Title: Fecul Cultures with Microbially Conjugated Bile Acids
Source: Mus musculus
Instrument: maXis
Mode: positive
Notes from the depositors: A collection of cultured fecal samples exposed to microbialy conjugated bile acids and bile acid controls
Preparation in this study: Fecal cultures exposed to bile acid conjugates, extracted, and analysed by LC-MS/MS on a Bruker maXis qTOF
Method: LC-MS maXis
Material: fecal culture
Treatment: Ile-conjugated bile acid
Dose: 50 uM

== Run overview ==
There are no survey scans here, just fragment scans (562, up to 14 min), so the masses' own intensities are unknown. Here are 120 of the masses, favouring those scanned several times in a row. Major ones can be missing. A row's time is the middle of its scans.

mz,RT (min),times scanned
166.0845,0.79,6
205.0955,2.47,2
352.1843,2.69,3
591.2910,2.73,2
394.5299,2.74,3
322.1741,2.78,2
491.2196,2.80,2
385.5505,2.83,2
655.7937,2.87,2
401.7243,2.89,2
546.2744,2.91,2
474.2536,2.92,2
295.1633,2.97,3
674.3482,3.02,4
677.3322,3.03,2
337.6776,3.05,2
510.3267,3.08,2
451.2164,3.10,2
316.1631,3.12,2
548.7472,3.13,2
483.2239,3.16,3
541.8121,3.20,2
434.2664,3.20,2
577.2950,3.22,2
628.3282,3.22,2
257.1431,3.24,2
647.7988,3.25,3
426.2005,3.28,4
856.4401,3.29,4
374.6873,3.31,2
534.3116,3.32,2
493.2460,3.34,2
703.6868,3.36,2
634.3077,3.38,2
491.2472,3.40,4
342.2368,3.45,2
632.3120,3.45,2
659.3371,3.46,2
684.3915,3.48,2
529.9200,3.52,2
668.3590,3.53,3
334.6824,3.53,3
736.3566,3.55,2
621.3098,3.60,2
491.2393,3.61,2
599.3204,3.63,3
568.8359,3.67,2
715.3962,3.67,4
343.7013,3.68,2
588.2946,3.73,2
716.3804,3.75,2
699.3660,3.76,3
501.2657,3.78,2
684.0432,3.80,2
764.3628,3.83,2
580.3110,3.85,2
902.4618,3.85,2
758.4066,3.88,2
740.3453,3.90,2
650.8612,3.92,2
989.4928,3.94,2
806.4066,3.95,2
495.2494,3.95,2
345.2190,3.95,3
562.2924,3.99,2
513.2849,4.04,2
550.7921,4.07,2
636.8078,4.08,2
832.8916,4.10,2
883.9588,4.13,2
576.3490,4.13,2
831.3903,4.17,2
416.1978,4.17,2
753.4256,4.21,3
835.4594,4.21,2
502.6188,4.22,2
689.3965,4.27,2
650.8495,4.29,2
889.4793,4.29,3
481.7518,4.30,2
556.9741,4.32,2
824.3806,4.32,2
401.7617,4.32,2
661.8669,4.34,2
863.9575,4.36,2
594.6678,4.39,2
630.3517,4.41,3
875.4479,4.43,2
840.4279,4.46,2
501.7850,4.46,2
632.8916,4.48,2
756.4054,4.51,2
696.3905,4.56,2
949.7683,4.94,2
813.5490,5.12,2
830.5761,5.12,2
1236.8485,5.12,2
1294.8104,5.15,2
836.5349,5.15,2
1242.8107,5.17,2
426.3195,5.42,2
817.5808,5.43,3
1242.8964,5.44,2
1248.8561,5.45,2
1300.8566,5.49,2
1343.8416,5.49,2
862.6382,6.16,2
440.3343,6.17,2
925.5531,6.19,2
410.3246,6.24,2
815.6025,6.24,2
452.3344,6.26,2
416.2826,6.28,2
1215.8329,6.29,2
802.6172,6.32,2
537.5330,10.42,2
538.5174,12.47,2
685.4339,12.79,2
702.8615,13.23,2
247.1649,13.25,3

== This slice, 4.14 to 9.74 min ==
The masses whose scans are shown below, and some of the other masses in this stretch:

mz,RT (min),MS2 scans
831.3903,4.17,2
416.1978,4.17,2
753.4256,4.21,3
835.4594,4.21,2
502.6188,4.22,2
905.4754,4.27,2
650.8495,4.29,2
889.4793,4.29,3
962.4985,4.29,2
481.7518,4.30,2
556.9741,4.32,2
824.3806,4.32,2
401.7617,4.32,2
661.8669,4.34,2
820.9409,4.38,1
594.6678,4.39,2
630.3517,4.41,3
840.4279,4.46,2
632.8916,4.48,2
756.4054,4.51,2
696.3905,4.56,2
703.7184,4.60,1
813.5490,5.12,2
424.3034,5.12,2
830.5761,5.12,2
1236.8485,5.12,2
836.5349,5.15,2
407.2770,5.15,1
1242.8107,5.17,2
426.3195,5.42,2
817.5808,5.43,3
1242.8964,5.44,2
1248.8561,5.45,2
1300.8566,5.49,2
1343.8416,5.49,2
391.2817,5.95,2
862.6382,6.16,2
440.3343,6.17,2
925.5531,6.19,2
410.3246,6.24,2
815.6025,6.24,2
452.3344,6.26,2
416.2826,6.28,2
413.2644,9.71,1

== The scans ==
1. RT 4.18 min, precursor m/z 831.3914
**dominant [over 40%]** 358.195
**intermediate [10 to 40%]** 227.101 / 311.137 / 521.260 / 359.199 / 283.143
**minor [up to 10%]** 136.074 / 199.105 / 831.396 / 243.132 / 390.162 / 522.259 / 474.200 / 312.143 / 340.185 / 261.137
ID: Tentatively CC(C)CC(NC(=O)C(CCC(=O)O)NC(=O)C1CCCN1C(=O)C(Cc1ccc(O)cc1)NC(=O)C(Cc1ccccc1)NC(=O)C(N)Cc1ccc(O)cc1)C(=O)O or a related isomer (C43H54N6O11, [M+H]+). Estimated probability 0.52. Class: Polypeptides.
Annotated peaks:
- m/z 390.162 C19H24N3O6+
- m/z 311.137 C18H19N2O3+
- m/z 283.143 C17H19N2O2+
- m/z 199.105 C9H15N2O3+
- m/z 136.074 C8H10NO+
Structure candidates for C43H54N6O11 [M+H]+, most likely first:
- CC(C)CC(NC(=O)C(CCC(=O)O)NC(=O)C1CCCN1C(=O)C(Cc1ccc(O)cc1)NC(=O)C(Cc1ccccc1)NC(=O)C(N)Cc1ccc(O)cc1)C(=O)O: 0.38
- not listed: 0.62

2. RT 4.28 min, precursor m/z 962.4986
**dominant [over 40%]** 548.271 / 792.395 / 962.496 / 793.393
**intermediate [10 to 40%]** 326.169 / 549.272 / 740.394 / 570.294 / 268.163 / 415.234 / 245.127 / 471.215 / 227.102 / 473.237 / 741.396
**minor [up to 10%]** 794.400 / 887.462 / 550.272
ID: Likely formula C48H67N9O12 ([M+H]+, ion C48H68N9O12+). Estimated probability 0.83.
Annotated peaks:
- m/z 962.496 C48H68N9O12+ (precursor)
- m/z 887.462 C46H63N8O10+ (C2H5NO2 lost)
- m/z 268.163 C13H22N3O3+
- m/z 245.127 C14H17N2O2+
- m/z 227.102 C11H11N6+
Structure candidates for C48H67N9O12 [M+H]+, most likely first:
- CC(NC(=O)C(N)C(C)C)C(=O)N1CCCC1C(=O)NC(Cc1ccccc1)C(=O)N1CCCC1C(=O)NC(CCC(=O)O)C(=O)NC(C(=O)NC(Cc1ccccc1)C(=O)NCC(=O)O)C(C)C (in silico): 0.14
- not listed: 0.86

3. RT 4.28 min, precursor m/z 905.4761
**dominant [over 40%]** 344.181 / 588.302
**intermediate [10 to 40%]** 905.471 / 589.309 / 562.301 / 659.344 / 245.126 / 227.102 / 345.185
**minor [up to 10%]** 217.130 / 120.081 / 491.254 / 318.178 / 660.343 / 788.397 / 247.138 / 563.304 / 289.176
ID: Tentatively CC(NC(=O)C(NC(=O)C(N)Cc1ccccc1)C(C)C)C(=O)N1CCCC1C(=O)NC(Cc1ccccc1)C(=O)N1CCCC1C(=O)NC(CCC(=O)O)C(=O)NC(C(=O)O)C(C)C or a related isomer (C46H64N8O11, [M+H]+). Estimated probability 0.64. Class: Carboxylic acids and derivatives.
Annotated peaks:
- m/z 905.471 C46H65N8O11+ (precursor)
- m/z 318.178 C17H24N3O3+
- m/z 245.126 C14H17N2O2+

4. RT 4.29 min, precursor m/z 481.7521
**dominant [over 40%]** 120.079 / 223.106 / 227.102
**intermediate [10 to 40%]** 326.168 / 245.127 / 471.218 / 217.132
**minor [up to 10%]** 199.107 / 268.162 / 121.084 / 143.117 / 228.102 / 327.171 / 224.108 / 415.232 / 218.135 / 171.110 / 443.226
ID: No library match. No confident formula. Small ions: 143.117 C7H15N2O+, 120.079 C8H10N+.

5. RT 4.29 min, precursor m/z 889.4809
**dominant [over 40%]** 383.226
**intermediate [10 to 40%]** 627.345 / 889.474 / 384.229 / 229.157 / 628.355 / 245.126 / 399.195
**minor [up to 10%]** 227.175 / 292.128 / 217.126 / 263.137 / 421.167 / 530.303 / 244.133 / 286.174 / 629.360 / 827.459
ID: Tentatively CCC(C)C(NC(=O)C1CCCN1C(=O)CNC(=O)C1CCCN1C(=O)C(Cc1ccccc1)NC(=O)C1CCCN1C(=O)C(Cc1ccc(O)cc1)NC(=O)C(N)C(C)C)C(=O)O or a related isomer (C46H64N8O10, [M+H]+). Estimated probability 0.51. Class: Carboxylic acids and derivatives.
Annotated peaks:
- m/z 889.474 C46H65N8O10+ (precursor)
- m/z 263.137 C14H19N2O3+
- m/z 245.126 C14H17N2O2+
- m/z 229.157 C16H21O+
- m/z 217.126 C8H17N4O3+
Structure candidates for C46H64N8O10 [M+H]+, most likely first:
- CCC(C)C(NC(=O)C1CCCN1C(=O)CNC(=O)C1CCCN1C(=O)C(Cc1ccccc1)NC(=O)C1CCCN1C(=O)C(Cc1ccc(O)cc1)NC(=O)C(N)C(C)C)C(=O)O: 0.38
- not listed: 0.62

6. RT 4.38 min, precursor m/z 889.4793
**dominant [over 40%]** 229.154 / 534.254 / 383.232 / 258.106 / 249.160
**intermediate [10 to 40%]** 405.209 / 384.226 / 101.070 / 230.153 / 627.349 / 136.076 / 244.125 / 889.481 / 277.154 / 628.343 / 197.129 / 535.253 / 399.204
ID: Tentatively CCC(C)C(NC(=O)C1CCCN1C(=O)CNC(=O)C1CCCN1C(=O)C(Cc1ccccc1)NC(=O)C1CCCN1C(=O)C(Cc1ccc(O)cc1)NC(=O)C(N)C(C)C)C(=O)O or a related isomer (C46H64N8O10, [M+H]+). Estimated probability 0.50. Class: Carboxylic acids and derivatives. This scan alone may not settle the call.
Annotated peaks:
- m/z 889.481 C46H65N8O10+ (precursor)
- m/z 249.160 C19H21+
- m/z 244.125 C8H16N6O3+•
- m/z 230.153 C15H20NO+
- m/z 229.154 C11H21N2O3+
- m/z 197.129 C15H17+
- m/z 101.070 C4H9N2O+
Structure candidates for C46H64N8O10 [M+H]+, most likely first:
- CCC(C)C(NC(=O)C1CCCN1C(=O)CNC(=O)C1CCCN1C(=O)C(Cc1ccccc1)NC(=O)C1CCCN1C(=O)C(Cc1ccc(O)cc1)NC(=O)C(N)C(C)C)C(=O)O: 0.34
- not listed: 0.66

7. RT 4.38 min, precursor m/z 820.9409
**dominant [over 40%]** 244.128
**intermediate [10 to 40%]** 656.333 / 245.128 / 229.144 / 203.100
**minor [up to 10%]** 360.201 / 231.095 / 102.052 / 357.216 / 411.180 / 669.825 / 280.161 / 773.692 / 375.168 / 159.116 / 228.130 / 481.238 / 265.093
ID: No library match. No confident formula. Small ions: 159.116 C12H15+.

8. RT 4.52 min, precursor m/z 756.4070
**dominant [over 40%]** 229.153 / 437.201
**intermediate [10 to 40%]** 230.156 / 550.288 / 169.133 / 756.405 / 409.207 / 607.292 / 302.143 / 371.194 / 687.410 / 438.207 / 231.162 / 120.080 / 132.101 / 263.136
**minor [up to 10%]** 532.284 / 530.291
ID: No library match. No confident formula. Small ions: 169.133 C9H17N2O+, 120.080 C8H10N+.

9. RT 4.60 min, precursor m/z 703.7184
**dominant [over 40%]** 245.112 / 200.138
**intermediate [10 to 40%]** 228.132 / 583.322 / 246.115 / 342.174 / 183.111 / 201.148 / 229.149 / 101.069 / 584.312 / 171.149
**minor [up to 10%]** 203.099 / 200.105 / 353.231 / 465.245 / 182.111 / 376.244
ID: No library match. No confident formula. Small ions: 101.069 C4H9N2O+.

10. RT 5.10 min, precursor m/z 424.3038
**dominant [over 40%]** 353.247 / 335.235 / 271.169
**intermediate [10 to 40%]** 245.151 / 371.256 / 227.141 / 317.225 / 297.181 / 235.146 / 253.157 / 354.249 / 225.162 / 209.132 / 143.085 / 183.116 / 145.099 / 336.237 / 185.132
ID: Tentatively 7-Ketodeoxycholic acid, CC(CCC(=O)O)C1CCC2C3C(=O)CC4CC(O)CCC4(C)C3CC(O)C12C (C24H38O5, [M+NH4]+). Estimated probability 0.64.
Annotated peaks:
- m/z 371.256 C24H35O3+ (2 H2O + NH3 lost)
- m/z 353.247 C24H33O2+
- m/z 335.235 C24H31O+
- m/z 227.141 C16H19O+
- m/z 225.162 C17H21+
- m/z 209.132 C16H17+
- m/z 185.132 C14H17+
- m/z 183.116 C14H15+
- m/z 145.099 C11H13+
- m/z 143.085 C11H11+
Structure candidates for C24H38O5 [M+NH4]+, most likely first:
- 7-Ketodeoxycholic acid, CC(CCC(=O)O)C1CCC2C3C(=O)CC4CC(O)CCC4(C)C3CC(O)C12C: 0.64
- not listed: 0.36

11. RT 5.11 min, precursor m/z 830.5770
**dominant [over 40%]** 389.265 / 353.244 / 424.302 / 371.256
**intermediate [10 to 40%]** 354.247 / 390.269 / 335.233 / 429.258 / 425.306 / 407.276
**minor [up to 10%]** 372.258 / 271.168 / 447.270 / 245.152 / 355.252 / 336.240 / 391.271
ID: Comes out with scan 10, and together they fit one molecule, C24H38O5, as [M+NH4]+ there and [2M+NH4]+ here. From this scan alone: [2M+NH4]+ of C24H38O5, probably 3-alpha-7-beta-12-keto, CC(CCC(=O)O)C1CCC2C3C(O)CC4CC(O)CCC4(C)C3CC(=O)C12C. Estimated probability 0.71. Class: Steroids and steroid derivatives. This ion alone may not settle the call.
Annotated peaks:
- m/z 447.270 C26H39O6+
- m/z 429.258 C26H37O5+
- m/z 424.302 C24H42NO5+
- m/z 407.276 C24H39O5+
- m/z 389.265 C24H37O4+
- m/z 371.256 C24H35O3+
- m/z 353.244 C24H33O2+
- m/z 335.233 C24H31O+
- m/z 271.168 C18H23O2+
- m/z 245.152 C16H21O2+

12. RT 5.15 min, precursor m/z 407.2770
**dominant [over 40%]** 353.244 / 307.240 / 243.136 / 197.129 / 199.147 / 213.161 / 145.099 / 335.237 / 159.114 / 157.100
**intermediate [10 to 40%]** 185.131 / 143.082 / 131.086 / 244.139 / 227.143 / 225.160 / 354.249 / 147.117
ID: Comes out with scan 11, and the two masses fit one molecule, C24H38O5, as [2M+NH4]+ there and [M+H]+ here. Level 3: C24H38O5 | [M+H]+ | 3-alpha-7-beta-12-keto or isomer | CC(CCC(=O)O)C1CCC2C3C(O)CC4CC(O)CCC4(C)C3CC(=O)C12C. Belongs to Lipids and lipid-like molecules > Steroids and steroid derivatives.
Annotated peaks:
- m/z 353.244 C24H33O2+ (3 H2O lost)
- m/z 307.240 C23H31+
- m/z 213.161 C16H21+ (C8H18O5 lost)
- m/z 199.147 C15H19+
- m/z 197.129 C15H17+
- m/z 185.131 C14H17+
- m/z 159.114 C12H15+
- m/z 157.100 C12H13+
- m/z 145.099 C11H13+

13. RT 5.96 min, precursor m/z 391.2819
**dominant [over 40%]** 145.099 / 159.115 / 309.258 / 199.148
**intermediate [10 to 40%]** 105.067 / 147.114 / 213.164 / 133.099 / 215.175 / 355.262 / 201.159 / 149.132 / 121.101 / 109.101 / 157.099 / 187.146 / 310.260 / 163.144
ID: Tentatively 12-Ketolithocholic acid, CC(CCC(=O)O)C1CCC2C3CCC4CC(O)CCC4(C)C3CC(=O)C12C (C24H38O4, [M+H]+).

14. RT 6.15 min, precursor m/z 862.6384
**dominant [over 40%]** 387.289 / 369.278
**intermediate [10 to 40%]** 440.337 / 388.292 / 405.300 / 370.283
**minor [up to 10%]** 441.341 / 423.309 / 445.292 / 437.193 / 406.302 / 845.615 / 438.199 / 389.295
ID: Best ion formula, uncertain: C50H88NO10+. This ion alone may not settle the call. Estimated probability 0.90.
Annotated peaks:
- m/z 445.292 C27H41O5+
- m/z 440.337 C33H44+•
- m/z 437.193 C26H29O6+
- m/z 405.300 C28H39NO+•
- m/z 387.289 C28H37N+•

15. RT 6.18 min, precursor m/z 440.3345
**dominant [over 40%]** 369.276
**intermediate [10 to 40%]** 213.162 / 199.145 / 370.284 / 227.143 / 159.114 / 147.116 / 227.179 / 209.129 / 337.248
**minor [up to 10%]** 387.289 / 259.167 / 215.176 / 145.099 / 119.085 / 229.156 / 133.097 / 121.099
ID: Likely Cholic Acid, Methyl Ester, COC(=O)CCC(C)C1CCC2C3C(O)CC4CC(O)CCC4(C)C3CC(O)C12C or a close isomer (C25H42O5, [M+NH4]+). Estimated probability 0.85. Class: Steroids and steroid derivatives.
Annotated peaks:
- m/z 370.284 C25H38O2+•
- m/z 369.276 C25H37O2+
- m/z 337.248 C24H33O+
- m/z 229.156 C16H21O+
- m/z 215.176 C16H23+
- m/z 213.162 C16H21+
- m/z 209.129 C16H17+
- m/z 199.145 C15H19+
- m/z 159.114 C12H15+
- m/z 147.116 C11H15+
- m/z 145.099 C11H13+
- m/z 121.099 C9H13+
- m/z 119.085 C9H11+
Structure candidates for C25H42O5 [M+NH4]+, most likely first:
- Cholic Acid, Methyl Ester, COC(=O)CCC(C)C1CCC2C3C(O)CC4CC(O)CCC4(C)C3CC(O)C12C: 0.09
- COC(=O)CCC(C)C1CC(O)C2C3C(O)CC4CC(O)CCC4(C)C3CCC12C: 0.06
- not listed: 0.85

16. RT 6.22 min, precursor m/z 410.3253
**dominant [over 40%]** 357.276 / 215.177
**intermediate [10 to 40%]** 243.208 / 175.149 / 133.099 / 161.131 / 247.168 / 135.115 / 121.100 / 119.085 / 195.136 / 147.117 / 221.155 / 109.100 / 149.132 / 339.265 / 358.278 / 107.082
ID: The ion is C24H44NO4+. Estimated probability 0.99.
Annotated peaks:
- m/z 357.276 C24H37O2+ (2 H2O + NH3 lost)
- m/z 339.265 C24H35O+
- m/z 215.177 C16H23+
- m/z 195.136 C12H19O2+
- m/z 161.131 C12H17+
- m/z 149.132 C11H17+
- m/z 135.115 C10H15+
- m/z 133.099 C10H13+
- m/z 121.100 C9H13+
- m/z 119.085 C9H11+
- m/z 109.100 C8H13+
Structure candidates for C24H40O4 [M+NH4]+, most likely first:
- Hyodeoxycholic acid, CC(CCC(=O)O)C1CCC2C3CC(O)C4CC(O)CCC4(C)C3CCC12C: 0.11
- Deoxycholic acid, CC(CCC(=O)O)C1CCC2C3CCC4CC(O)CCC4(C)C3CC(O)C12C: 0.07
- Avideoxycholic acid, CC(CCC(=O)O)C1C(O)CC2C3CCC4CC(O)CCC4(C)C3CCC21C: 0.04
- 1beta,3alpha-Dihydroxy-5beta-cholan-24-oic Acid, CC(CCC(=O)O)C1CCC2C3CCC4CC(O)CC(O)C4(C)C3CCC12C: 0.03
- not listed: 0.75

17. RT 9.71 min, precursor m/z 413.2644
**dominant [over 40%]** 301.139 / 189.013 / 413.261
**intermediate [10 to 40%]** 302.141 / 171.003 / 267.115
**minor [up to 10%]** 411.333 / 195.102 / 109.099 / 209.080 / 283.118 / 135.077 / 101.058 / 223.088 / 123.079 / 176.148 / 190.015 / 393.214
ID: Tentatively Dioctyl Phthalate, CCCCCCCCOC(=O)c1ccccc1C(=O)OCCCCCCCC or a related isomer (C24H38O4, [M+Na]+). Estimated probability 0.58. Class: Benzene and substituted derivatives.
Annotated peaks:
- m/z 413.261 C24H38NaO4+ (precursor)
- m/z 301.139 C16H22NaO4+ (C8H16 lost)
- m/z 209.080 C11H13O4+
- m/z 189.013 C8H6NaO4+
- m/z 135.077 C7H12NaO+
- m/z 123.079 C8H11O+
- m/z 101.058 C5H9O2+
Structure candidates for C24H38O4 [M+Na]+, most likely first:
- Dioctyl Phthalate, CCCCCCCCOC(=O)c1ccccc1C(=O)OCCCCCCCC: 0.38
- Diisooctyl phthalate, CC(C)CCCCCOC(=O)c1ccccc1C(=O)OCCCCCC(C)C: 0.29
- CCCCCCC(C)OC(=O)c1ccccc1C(=O)OC(C)CCCCCC: 0.05
- not listed: 0.28

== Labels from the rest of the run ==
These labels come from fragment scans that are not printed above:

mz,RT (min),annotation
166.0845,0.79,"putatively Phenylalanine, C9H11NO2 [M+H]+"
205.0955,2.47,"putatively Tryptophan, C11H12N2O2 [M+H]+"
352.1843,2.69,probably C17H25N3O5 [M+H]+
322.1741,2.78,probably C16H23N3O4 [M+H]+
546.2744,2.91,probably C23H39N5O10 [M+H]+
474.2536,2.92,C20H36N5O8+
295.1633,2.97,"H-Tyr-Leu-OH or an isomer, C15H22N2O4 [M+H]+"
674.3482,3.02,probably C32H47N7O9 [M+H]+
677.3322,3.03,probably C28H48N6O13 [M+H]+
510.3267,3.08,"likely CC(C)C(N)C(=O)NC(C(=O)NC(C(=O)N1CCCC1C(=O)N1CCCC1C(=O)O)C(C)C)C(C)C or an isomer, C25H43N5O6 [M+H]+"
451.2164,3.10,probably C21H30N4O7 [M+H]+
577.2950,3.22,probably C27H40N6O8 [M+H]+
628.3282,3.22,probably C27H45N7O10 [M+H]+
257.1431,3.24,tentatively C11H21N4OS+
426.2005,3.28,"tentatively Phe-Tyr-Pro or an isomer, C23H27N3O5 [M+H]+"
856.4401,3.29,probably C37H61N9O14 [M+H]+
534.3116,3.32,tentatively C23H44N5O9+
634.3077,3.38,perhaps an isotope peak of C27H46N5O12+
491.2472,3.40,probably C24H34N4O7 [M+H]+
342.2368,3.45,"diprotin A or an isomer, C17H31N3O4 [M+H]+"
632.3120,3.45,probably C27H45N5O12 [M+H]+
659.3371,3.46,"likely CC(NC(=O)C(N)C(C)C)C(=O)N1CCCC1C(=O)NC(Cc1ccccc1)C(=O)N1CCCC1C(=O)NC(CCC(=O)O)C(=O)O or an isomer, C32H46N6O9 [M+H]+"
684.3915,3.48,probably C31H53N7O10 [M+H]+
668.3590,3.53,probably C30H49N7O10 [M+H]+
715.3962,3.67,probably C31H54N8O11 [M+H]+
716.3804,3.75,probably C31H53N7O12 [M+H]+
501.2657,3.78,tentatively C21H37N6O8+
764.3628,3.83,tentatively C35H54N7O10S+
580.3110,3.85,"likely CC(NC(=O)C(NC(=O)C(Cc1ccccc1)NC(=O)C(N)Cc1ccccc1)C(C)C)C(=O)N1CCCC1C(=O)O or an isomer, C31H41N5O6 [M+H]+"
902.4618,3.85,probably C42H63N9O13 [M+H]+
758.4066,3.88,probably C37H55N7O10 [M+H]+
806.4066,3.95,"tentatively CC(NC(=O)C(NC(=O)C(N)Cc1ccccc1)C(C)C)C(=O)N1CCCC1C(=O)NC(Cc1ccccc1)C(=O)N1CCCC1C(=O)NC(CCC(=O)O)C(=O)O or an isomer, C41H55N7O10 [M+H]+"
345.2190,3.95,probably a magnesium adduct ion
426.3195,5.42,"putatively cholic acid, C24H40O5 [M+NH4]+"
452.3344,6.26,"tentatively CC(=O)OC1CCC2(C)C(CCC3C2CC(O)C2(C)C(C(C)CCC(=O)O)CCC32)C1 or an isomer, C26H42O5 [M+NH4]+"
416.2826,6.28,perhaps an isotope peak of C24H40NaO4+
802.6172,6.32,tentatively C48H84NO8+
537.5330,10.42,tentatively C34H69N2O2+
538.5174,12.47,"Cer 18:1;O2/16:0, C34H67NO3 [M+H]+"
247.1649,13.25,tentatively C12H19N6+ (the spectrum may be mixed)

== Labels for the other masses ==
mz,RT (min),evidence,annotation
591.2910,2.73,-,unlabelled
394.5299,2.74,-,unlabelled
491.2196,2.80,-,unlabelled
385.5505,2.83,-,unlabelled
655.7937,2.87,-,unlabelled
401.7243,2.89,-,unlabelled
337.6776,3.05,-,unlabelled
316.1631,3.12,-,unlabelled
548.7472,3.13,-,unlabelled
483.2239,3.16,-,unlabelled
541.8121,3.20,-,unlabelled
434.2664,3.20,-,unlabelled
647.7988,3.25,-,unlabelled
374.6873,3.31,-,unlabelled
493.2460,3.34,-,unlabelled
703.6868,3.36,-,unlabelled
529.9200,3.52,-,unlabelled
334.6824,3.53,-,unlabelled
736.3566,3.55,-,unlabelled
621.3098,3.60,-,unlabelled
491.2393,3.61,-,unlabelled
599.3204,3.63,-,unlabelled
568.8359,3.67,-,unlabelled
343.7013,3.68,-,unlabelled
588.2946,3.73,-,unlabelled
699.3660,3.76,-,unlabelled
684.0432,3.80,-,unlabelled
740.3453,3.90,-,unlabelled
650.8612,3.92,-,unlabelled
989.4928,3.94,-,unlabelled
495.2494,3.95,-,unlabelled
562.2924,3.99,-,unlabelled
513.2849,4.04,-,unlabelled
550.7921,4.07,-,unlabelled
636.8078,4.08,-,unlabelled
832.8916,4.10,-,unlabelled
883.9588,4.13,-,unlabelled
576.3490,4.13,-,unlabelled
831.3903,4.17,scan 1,"tentatively CC(C)CC(NC(=O)C(CCC(=O)O)NC(=O)C1CCCN1C(=O)C(Cc1ccc(O)cc1)NC(=O)C(Cc1ccccc1)NC(=O)C(N)Cc1ccc(O)cc1)C(=O)O or an isomer, C43H54N6O11 [M+H]+"
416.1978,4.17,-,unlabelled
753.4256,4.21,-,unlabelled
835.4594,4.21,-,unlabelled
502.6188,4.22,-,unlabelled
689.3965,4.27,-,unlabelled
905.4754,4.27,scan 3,"tentatively CC(NC(=O)C(NC(=O)C(N)Cc1ccccc1)C(C)C)C(=O)N1CCCC1C(=O)NC(Cc1ccccc1)C(=O)N1CCCC1C(=O)NC(CCC(=O)O)C(=O)NC(C(=O)O)C(C)C or an isomer, C46H64N8O11 [M+H]+"
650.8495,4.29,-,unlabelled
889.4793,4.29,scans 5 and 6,"tentatively CCC(C)C(NC(=O)C1CCCN1C(=O)CNC(=O)C1CCCN1C(=O)C(Cc1ccccc1)NC(=O)C1CCCN1C(=O)C(Cc1ccc(O)cc1)NC(=O)C(N)C(C)C)C(=O)O or an isomer, C46H64N8O10 [M+H]+"
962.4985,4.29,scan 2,probably C48H67N9O12 [M+H]+
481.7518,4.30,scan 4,unlabelled
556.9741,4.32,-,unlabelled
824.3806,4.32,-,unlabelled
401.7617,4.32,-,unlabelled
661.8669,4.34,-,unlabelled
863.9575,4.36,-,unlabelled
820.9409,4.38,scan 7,unlabelled
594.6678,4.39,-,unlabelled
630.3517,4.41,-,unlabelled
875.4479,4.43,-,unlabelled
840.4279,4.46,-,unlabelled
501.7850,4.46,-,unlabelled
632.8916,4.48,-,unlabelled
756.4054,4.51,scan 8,unlabelled
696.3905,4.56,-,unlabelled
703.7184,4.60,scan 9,unlabelled
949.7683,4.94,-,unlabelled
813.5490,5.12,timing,probably [2M+H]+ of the molecule that gives 830.5761 (likely 3-alpha-7-beta-12-keto)
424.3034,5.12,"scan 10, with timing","tentatively 7-Ketodeoxycholic acid, C24H38O5 [M+NH4]+, though it may just be [M+NH4]+ of the molecule that gives 830.5761 (likely 3-alpha-7-beta-12-keto)"
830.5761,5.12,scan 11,"likely 3-alpha-7-beta-12-keto, C24H38O5 [2M+NH4]+"
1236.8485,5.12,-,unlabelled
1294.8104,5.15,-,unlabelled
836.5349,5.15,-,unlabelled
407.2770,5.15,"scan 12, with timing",probably [M+H]+ of the molecule that gives 830.5761 (likely 3-alpha-7-beta-12-keto)
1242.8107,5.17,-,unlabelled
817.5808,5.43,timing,probably [2M+H]+ of the molecule that gives 426.3195 (putatively cholic acid)
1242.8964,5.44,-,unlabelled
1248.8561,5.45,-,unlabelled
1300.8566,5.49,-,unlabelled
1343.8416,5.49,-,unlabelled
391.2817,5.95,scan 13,"tentatively 12-Ketolithocholic acid, C24H38O4 [M+H]+"
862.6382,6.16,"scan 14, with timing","probably [2M+NH4]+ of the molecule that gives 440.3343 (likely Cholic Acid, Methyl Ester or an isomer)"
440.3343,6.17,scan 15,"likely Cholic Acid, Methyl Ester or an isomer, C25H42O5 [M+NH4]+"
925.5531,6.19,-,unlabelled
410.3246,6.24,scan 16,C24H44NO4+
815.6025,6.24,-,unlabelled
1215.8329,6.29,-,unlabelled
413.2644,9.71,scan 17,"tentatively Dioctyl Phthalate or an isomer, C24H38O4 [M+Na]+, usually a lab contaminant"
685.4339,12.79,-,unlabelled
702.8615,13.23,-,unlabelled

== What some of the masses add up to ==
- At 5.12 min, 3 masses probably come from one molecule, likely 3-alpha-7-beta-12-keto (C24H38O5): 830.5761 [2M+NH4]+, 407.2770 [M+H]+ and 813.5490 [2M+H]+.
- At 5.42 min, 2 masses probably come from one molecule, putatively cholic acid (C24H40O5): 426.3195 [M+NH4]+ and 817.5808 [2M+H]+.
- At 6.17 min, 2 masses probably come from one molecule, likely Cholic Acid, Methyl Ester or an isomer (C25H42O5): 440.3343 [M+NH4]+ and 862.6382 [2M+NH4]+.